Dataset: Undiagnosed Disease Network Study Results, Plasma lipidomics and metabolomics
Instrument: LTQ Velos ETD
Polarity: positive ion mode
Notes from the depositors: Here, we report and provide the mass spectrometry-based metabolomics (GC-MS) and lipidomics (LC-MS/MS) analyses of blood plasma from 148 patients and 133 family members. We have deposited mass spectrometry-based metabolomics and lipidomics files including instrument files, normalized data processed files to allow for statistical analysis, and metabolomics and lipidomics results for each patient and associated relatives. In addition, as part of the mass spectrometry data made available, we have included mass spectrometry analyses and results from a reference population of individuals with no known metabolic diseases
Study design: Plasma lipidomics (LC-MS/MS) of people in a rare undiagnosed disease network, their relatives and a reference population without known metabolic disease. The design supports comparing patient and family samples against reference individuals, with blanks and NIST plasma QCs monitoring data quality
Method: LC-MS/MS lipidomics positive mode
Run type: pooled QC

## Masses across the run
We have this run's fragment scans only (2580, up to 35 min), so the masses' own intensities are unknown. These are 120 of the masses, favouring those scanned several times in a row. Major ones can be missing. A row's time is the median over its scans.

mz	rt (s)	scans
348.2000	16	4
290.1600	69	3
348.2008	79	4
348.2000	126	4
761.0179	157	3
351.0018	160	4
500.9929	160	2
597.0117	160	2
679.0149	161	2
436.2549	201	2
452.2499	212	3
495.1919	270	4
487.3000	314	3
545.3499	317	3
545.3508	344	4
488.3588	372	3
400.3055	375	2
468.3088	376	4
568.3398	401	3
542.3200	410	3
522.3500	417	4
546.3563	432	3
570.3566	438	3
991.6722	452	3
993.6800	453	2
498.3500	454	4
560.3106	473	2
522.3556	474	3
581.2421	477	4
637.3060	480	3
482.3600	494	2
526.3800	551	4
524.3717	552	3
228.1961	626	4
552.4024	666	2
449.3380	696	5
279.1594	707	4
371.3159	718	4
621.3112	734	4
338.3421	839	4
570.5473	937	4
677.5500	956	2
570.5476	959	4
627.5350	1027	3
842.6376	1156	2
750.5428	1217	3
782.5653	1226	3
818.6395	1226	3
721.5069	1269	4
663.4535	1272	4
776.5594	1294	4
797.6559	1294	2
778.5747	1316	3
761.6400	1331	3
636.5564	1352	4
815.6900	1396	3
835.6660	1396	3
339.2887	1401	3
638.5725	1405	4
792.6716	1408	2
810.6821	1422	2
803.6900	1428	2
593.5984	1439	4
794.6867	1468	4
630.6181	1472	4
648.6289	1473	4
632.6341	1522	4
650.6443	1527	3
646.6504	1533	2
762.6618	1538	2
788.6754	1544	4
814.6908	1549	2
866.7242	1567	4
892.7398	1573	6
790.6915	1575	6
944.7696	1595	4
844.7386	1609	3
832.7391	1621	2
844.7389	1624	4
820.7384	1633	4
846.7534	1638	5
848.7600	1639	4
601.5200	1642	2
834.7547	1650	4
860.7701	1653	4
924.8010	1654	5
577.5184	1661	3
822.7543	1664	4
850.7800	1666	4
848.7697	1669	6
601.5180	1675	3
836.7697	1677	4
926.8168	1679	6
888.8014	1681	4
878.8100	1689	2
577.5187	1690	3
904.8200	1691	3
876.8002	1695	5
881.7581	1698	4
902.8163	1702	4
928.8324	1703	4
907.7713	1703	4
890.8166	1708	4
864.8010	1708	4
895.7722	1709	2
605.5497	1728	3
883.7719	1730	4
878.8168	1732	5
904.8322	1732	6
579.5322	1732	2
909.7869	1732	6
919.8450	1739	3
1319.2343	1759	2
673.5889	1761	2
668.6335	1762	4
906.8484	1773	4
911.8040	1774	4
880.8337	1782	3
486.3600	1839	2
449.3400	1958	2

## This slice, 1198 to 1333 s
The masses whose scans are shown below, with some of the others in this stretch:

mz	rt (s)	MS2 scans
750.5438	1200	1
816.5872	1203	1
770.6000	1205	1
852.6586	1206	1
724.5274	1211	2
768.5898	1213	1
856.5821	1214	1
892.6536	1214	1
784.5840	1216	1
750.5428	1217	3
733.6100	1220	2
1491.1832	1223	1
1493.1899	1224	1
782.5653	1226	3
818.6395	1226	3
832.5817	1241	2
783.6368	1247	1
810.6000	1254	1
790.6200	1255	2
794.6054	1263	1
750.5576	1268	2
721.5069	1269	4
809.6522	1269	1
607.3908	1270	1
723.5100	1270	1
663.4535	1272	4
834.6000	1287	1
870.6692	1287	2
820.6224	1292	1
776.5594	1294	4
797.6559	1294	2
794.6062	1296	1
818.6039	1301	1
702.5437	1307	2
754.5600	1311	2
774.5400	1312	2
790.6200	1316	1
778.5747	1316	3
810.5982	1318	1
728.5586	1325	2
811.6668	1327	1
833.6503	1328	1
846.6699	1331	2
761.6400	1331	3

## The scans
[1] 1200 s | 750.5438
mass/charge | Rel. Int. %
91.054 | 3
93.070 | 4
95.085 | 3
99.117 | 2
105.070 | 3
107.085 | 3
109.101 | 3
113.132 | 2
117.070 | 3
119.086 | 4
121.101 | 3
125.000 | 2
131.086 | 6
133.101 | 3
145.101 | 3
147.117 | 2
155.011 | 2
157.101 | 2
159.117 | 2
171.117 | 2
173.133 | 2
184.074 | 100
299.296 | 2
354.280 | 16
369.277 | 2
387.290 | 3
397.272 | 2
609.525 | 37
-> The ion is C43H77NO7P+. (p = 0.99). Likely class: Glycerophospholipids.
Peak assignments:
- 119.086 C9H11+
- 131.086 C10H11+
- 184.074 C5H15NO4P+
- 354.280 C24H36NO+
- 609.525 C41H69O3+

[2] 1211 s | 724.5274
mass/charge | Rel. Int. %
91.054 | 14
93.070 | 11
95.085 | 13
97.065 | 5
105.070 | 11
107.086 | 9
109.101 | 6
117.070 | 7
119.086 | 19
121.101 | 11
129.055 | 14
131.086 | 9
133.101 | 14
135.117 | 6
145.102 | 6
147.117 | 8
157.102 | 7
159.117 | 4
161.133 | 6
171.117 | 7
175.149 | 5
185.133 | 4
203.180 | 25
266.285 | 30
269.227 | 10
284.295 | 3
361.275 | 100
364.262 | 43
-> The ion is C41H75NO7P+. (p = 1.00). Likely class: Glycerophospholipids.
Peak assignments:
- 91.054 C7H7+
- 93.070 C7H9+
- 95.085 C7H11+
- 97.065 C6H9O+
- 105.070 C8H9+
- 107.086 C8H11+
- 109.101 C8H13+
- 117.070 C9H9+
- 119.086 C9H11+
- 121.101 C9H13+
- 129.055 C6H9O3+
- 131.086 C10H11+
- 133.101 C10H13+
- 135.117 C10H15+
- 145.102 C11H13+
- 147.117 C11H15+
- 157.102 C12H13+
- 159.117 C12H15+
- 161.133 C12H17+
- 171.117 C13H15+
- 175.149 C13H19+
- 185.133 C14H17+
- 203.180 C15H23+
- 266.285 C18H36N+
- 269.227 C20H29+
- 361.275 C23H37O3+
- 364.262 C18H39NO4P+

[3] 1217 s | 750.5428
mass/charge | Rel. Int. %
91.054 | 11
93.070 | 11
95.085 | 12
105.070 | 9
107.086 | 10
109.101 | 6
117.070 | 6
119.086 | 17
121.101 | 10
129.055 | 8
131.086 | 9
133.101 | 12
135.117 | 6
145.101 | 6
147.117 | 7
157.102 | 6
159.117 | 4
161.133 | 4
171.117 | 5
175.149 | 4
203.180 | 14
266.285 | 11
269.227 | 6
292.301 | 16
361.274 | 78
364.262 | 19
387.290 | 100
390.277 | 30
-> The ion is C43H77NO7P+. (p = 1.00). Likely class: Glycerophospholipids.
Peak assignments:
- 91.054 C7H7+
- 93.070 C7H9+
- 95.085 C7H11+
- 105.070 C8H9+
- 107.086 C8H11+
- 109.101 C8H13+
- 117.070 C9H9+
- 119.086 C9H11+
- 121.101 C9H13+
- 129.055 C6H9O3+
- 131.086 C10H11+
- 133.101 C10H13+
- 135.117 C10H15+
- 145.101 C11H13+
- 147.117 C11H15+
- 157.102 C12H13+
- 161.133 C12H17+
- 171.117 C13H15+
- 203.180 C15H23+
- 266.285 C18H36N+
- 269.227 C20H29+
- 292.301 C20H38N+
- 361.274 C23H37O3+
- 364.262 C18H39NO4P+
- 387.290 C25H39O3+
- 390.277 C20H41NO4P+

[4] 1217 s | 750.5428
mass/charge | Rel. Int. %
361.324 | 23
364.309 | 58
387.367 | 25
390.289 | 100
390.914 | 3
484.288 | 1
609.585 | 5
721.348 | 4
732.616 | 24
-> Best ion formula, uncertain: C43H77NO7P+. This scan alone may not settle the call. (p = 0.80)

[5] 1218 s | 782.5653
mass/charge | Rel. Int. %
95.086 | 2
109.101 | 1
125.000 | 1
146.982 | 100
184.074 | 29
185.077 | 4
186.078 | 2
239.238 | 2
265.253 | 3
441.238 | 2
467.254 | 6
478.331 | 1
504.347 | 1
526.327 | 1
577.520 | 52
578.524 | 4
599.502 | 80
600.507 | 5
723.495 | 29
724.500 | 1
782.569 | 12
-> [M+Na]+ of PC 34:1, C42H82NO8P. (p = 0.97).
Peak assignments:
- 146.982 C2H5NaO4P+
- 467.254 C23H41NaO6P+
- 577.520 C37H69O4+
- 723.495 C39H73NaO8P+ (C3H9N lost)
- 782.569 C42H82NNaO8P+ precursor

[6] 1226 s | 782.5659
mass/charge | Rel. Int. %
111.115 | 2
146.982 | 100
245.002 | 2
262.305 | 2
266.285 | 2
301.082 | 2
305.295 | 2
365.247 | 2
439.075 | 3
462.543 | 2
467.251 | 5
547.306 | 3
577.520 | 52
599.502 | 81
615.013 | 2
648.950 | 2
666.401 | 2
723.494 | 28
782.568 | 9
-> [M+Na]+ of PC 34:1, C42H82NO8P. (p = 0.95).
Peak assignments:
- 146.982 C2H5NaO4P+
- 723.494 C39H73NaO8P+ (C3H9N lost)
- 782.568 C42H82NNaO8P+ precursor

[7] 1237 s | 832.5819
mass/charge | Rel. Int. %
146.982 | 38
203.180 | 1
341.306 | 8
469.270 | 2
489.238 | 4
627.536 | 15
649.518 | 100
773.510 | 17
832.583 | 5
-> Tentatively the lipid PC 38:4 (C46H84NO8P, [M+Na]+). (p = 0.50).
Peak assignments:
- 146.982 C2H5NaO4P+
- 341.306 C21H41O3+
- 489.238 C25H39NaO6P+
- 773.510 C43H75NaO8P+ (C3H9N lost)
- 832.583 C46H84NNaO8P+ precursor

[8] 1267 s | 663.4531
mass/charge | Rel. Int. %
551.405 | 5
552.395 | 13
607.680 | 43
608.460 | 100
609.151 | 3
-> The ion is C42H64O4P+. This scan alone may not settle the call. Much of the strong signal is not assigned to this ion.

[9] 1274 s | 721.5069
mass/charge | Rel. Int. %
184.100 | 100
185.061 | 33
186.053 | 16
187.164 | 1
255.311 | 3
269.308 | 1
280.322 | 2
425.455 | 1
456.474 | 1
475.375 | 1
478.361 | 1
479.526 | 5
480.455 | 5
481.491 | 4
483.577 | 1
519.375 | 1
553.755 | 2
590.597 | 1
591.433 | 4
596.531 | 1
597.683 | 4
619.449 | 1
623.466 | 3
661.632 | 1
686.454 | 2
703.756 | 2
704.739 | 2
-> Best ion formula, uncertain: C38H73O12+. This scan alone may not settle the call.

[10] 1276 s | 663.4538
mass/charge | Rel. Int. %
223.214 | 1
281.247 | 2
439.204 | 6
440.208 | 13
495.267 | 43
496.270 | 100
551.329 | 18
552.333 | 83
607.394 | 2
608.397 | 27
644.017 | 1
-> Likely Tris(2,4-di-tert-butylphenyl)phosphate, CC(C)(C)c1ccc(OP(=O)(Oc2ccc(C(C)(C)C)cc2C(C)(C)C)Oc2ccc(C(C)(C)C)cc2C(C)(C)C)c(C(C)(C)C)c1 (C42H63O4P, [M+H]+).

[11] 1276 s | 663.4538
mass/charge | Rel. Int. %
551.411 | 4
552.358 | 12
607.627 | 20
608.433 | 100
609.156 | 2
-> Likely Tris(2,4-di-tert-butylphenyl)phosphate, CC(C)(C)c1ccc(OP(=O)(Oc2ccc(C(C)(C)C)cc2C(C)(C)C)Oc2ccc(C(C)(C)C)cc2C(C)(C)C)c(C(C)(C)C)c1 (C42H63O4P, [M+H]+). (p = 0.77). Likely class: Organic phosphoric acids and derivatives. This scan alone may not settle the call.
Candidates for C42H63O4P [M+H]+, with the chance of each:
- 77% Tris(2,4-di-tert-butylphenyl)phosphate, CC(C)(C)c1ccc(OP(=O)(Oc2ccc(C(C)(C)C)cc2C(C)(C)C)Oc2ccc(C(C)(C)C)cc2C(C)(C)C)c(C(C)(C)C)c1
- 23% not listed
Peak assignments:
- 608.433 C39H61O3P+•

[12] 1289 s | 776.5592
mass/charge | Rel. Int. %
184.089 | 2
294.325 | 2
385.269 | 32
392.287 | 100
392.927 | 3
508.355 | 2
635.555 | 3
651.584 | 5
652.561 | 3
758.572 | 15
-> The ion is C45H79NO7P+. This scan alone may not settle the call.

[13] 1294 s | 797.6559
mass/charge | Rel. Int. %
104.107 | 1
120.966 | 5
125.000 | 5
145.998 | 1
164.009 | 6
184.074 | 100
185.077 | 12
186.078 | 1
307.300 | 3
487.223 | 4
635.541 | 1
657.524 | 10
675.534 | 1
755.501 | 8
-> Best ion formula, uncertain: C46H90N2O6P+. This scan alone may not settle the call. (p = 0.78).
Peak assignments:
- 125.000 C2H6O4P+
- 184.074 C5H15NO4P+
- 657.524 C38H74O6P+

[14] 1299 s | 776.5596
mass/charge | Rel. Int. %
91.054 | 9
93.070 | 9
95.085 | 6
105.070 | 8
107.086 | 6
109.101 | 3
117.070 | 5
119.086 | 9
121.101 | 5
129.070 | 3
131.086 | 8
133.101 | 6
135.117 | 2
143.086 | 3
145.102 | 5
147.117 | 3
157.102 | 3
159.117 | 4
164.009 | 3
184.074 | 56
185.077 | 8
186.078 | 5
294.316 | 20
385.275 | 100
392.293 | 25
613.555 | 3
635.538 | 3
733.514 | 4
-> The ion is C45H79NO7P+. (p = 1.00). Likely class: Glycerophospholipids.
Peak assignments:
- 91.054 C7H7+
- 93.070 C7H9+
- 95.085 C7H11+
- 105.070 C8H9+
- 107.086 C8H11+
- 117.070 C9H9+
- 119.086 C9H11+
- 121.101 C9H13+
- 131.086 C10H11+
- 133.101 C10H13+
- 145.102 C11H13+
- 184.074 C5H15NO4P+
- 294.316 C20H40N+
- 385.275 C25H37O3+
- 733.514 C43H74O7P+ (C2H5N lost)

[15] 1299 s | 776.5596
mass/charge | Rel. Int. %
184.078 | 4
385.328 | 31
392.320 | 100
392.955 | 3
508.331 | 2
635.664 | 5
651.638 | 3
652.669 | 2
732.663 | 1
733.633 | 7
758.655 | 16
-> The ion is C45H79NO7P+. (p = 0.97) Likely class: Glycerophospholipids. This scan alone may not settle the call.

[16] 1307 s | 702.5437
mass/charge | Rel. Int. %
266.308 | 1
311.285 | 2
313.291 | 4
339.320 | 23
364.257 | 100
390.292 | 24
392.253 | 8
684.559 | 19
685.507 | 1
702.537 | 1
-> The ion is C39H77NO7P+. This scan alone may not settle the call. Much of the strong signal is not assigned to this ion.

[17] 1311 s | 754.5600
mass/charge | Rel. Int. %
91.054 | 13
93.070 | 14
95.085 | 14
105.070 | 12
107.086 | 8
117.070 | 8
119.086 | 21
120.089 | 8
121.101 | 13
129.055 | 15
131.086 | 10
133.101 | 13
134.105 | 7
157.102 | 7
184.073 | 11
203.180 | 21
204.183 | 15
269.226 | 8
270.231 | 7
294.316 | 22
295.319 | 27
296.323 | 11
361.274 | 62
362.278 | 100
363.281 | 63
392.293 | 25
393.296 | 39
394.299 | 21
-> Fragments with one fitting formula: 157.102 C12H13+, 133.101 C10H13+, 131.086 C10H11+, 129.055 C6H9O3+, 121.101 C9H13+, 119.086 C9H11+, 117.070 C9H9+, 107.086 C8H11+, 105.070 C8H9+, 95.085 C7H11+, 93.070 C7H9+, 91.054 C7H7+.

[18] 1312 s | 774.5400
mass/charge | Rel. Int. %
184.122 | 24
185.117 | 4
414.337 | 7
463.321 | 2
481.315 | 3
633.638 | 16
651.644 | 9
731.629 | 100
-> Best ion formula, uncertain: C43H78NNaO7P+. This scan alone may not settle the call. Much of the strong signal is not assigned to this ion.

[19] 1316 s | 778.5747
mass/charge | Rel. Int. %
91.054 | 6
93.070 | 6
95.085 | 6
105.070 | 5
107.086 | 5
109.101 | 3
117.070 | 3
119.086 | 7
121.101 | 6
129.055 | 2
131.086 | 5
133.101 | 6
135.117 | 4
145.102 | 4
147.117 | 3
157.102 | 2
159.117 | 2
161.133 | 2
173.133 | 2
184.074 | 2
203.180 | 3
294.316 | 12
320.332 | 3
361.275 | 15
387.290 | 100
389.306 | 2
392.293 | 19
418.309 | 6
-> The ion is C45H81NO7P+. (p = 1.00). Likely class: Glycerophospholipids.
Peak assignments:
- 91.054 C7H7+
- 93.070 C7H9+
- 95.085 C7H11+
- 105.070 C8H9+
- 107.086 C8H11+
- 119.086 C9H11+
- 121.101 C9H13+
- 131.086 C10H11+
- 133.101 C10H13+
- 294.316 C20H40N+
- 361.275 C23H37O3+
- 387.290 C25H39O3+

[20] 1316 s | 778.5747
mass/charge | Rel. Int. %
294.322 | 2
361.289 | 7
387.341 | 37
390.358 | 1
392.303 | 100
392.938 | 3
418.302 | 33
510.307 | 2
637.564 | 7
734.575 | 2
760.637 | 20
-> Best ion formula, uncertain: C45H81NO7P+.

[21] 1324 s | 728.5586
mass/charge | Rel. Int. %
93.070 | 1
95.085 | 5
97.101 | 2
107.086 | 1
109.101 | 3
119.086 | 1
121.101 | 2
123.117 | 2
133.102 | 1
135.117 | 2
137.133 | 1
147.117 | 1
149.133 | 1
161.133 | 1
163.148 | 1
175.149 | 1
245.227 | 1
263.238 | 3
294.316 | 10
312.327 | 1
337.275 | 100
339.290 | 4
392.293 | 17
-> The ion is C41H79NO7P+. (p = 1.00). Likely class: Glycerophospholipids.
Peak assignments:
- 95.085 C7H11+
- 294.316 C20H40N+
- 337.275 C21H37O3+
- 339.290 C21H39O3+

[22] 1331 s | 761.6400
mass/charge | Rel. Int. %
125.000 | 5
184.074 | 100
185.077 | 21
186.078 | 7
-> Likely the lipid SM 38:1;O2 (C43H87N2O6P, [M+H]+). What was isolated is the M+2 isotope of that ion. (p = 0.80)

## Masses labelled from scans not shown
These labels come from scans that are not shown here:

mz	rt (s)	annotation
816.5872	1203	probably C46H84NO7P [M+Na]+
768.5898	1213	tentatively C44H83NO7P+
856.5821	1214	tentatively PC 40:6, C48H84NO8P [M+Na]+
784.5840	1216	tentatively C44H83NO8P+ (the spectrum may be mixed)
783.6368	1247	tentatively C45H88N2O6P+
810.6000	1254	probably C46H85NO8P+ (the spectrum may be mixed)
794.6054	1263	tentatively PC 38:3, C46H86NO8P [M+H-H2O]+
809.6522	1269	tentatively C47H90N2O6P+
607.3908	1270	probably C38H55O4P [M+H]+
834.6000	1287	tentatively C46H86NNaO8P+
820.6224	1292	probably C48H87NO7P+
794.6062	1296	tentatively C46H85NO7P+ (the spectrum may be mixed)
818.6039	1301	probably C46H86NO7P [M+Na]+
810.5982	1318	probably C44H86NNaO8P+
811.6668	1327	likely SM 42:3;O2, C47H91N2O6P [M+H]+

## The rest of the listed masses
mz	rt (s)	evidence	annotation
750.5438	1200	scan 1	C43H77NO7P+
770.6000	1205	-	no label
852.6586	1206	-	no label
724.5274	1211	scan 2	C41H75NO7P+
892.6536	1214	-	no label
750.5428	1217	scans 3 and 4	C43H77NO7P+
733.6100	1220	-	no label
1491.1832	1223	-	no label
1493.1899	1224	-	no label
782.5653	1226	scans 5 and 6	PC 34:1, C42H82NO8P [M+Na]+
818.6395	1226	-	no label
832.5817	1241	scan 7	tentatively PC 38:4, C46H84NO8P [M+Na]+
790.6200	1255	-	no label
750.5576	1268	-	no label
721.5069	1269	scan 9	tentatively C38H73O12+
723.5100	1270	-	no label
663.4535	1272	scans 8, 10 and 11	likely Tris(2,4-di-tert-butylphenyl)phosphate, C42H63O4P [M+H]+, usually a lab contaminant
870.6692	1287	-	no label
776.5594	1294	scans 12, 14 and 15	probably C45H79NO7P+
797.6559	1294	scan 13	tentatively C46H90N2O6P+
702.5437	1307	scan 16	probably C39H77NO7P+ (the spectrum may be mixed)
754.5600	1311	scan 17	no label
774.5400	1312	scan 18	tentatively C43H78NNaO7P+ (the spectrum may be mixed)
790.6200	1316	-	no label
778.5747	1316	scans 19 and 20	C45H81NO7P+
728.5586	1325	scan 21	C41H79NO7P+
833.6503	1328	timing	probably [M+Na]+ of the molecule that gives 811.6668 (likely SM 42:3;O2)
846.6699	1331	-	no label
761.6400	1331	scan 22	perhaps an isotope peak of C43H88N2O6P+

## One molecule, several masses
- At 1327 s, 2 masses probably come from one molecule, likely SM 42:3;O2 (C47H91N2O6P): 811.6668 [M+H]+ and 833.6503 [M+Na]+.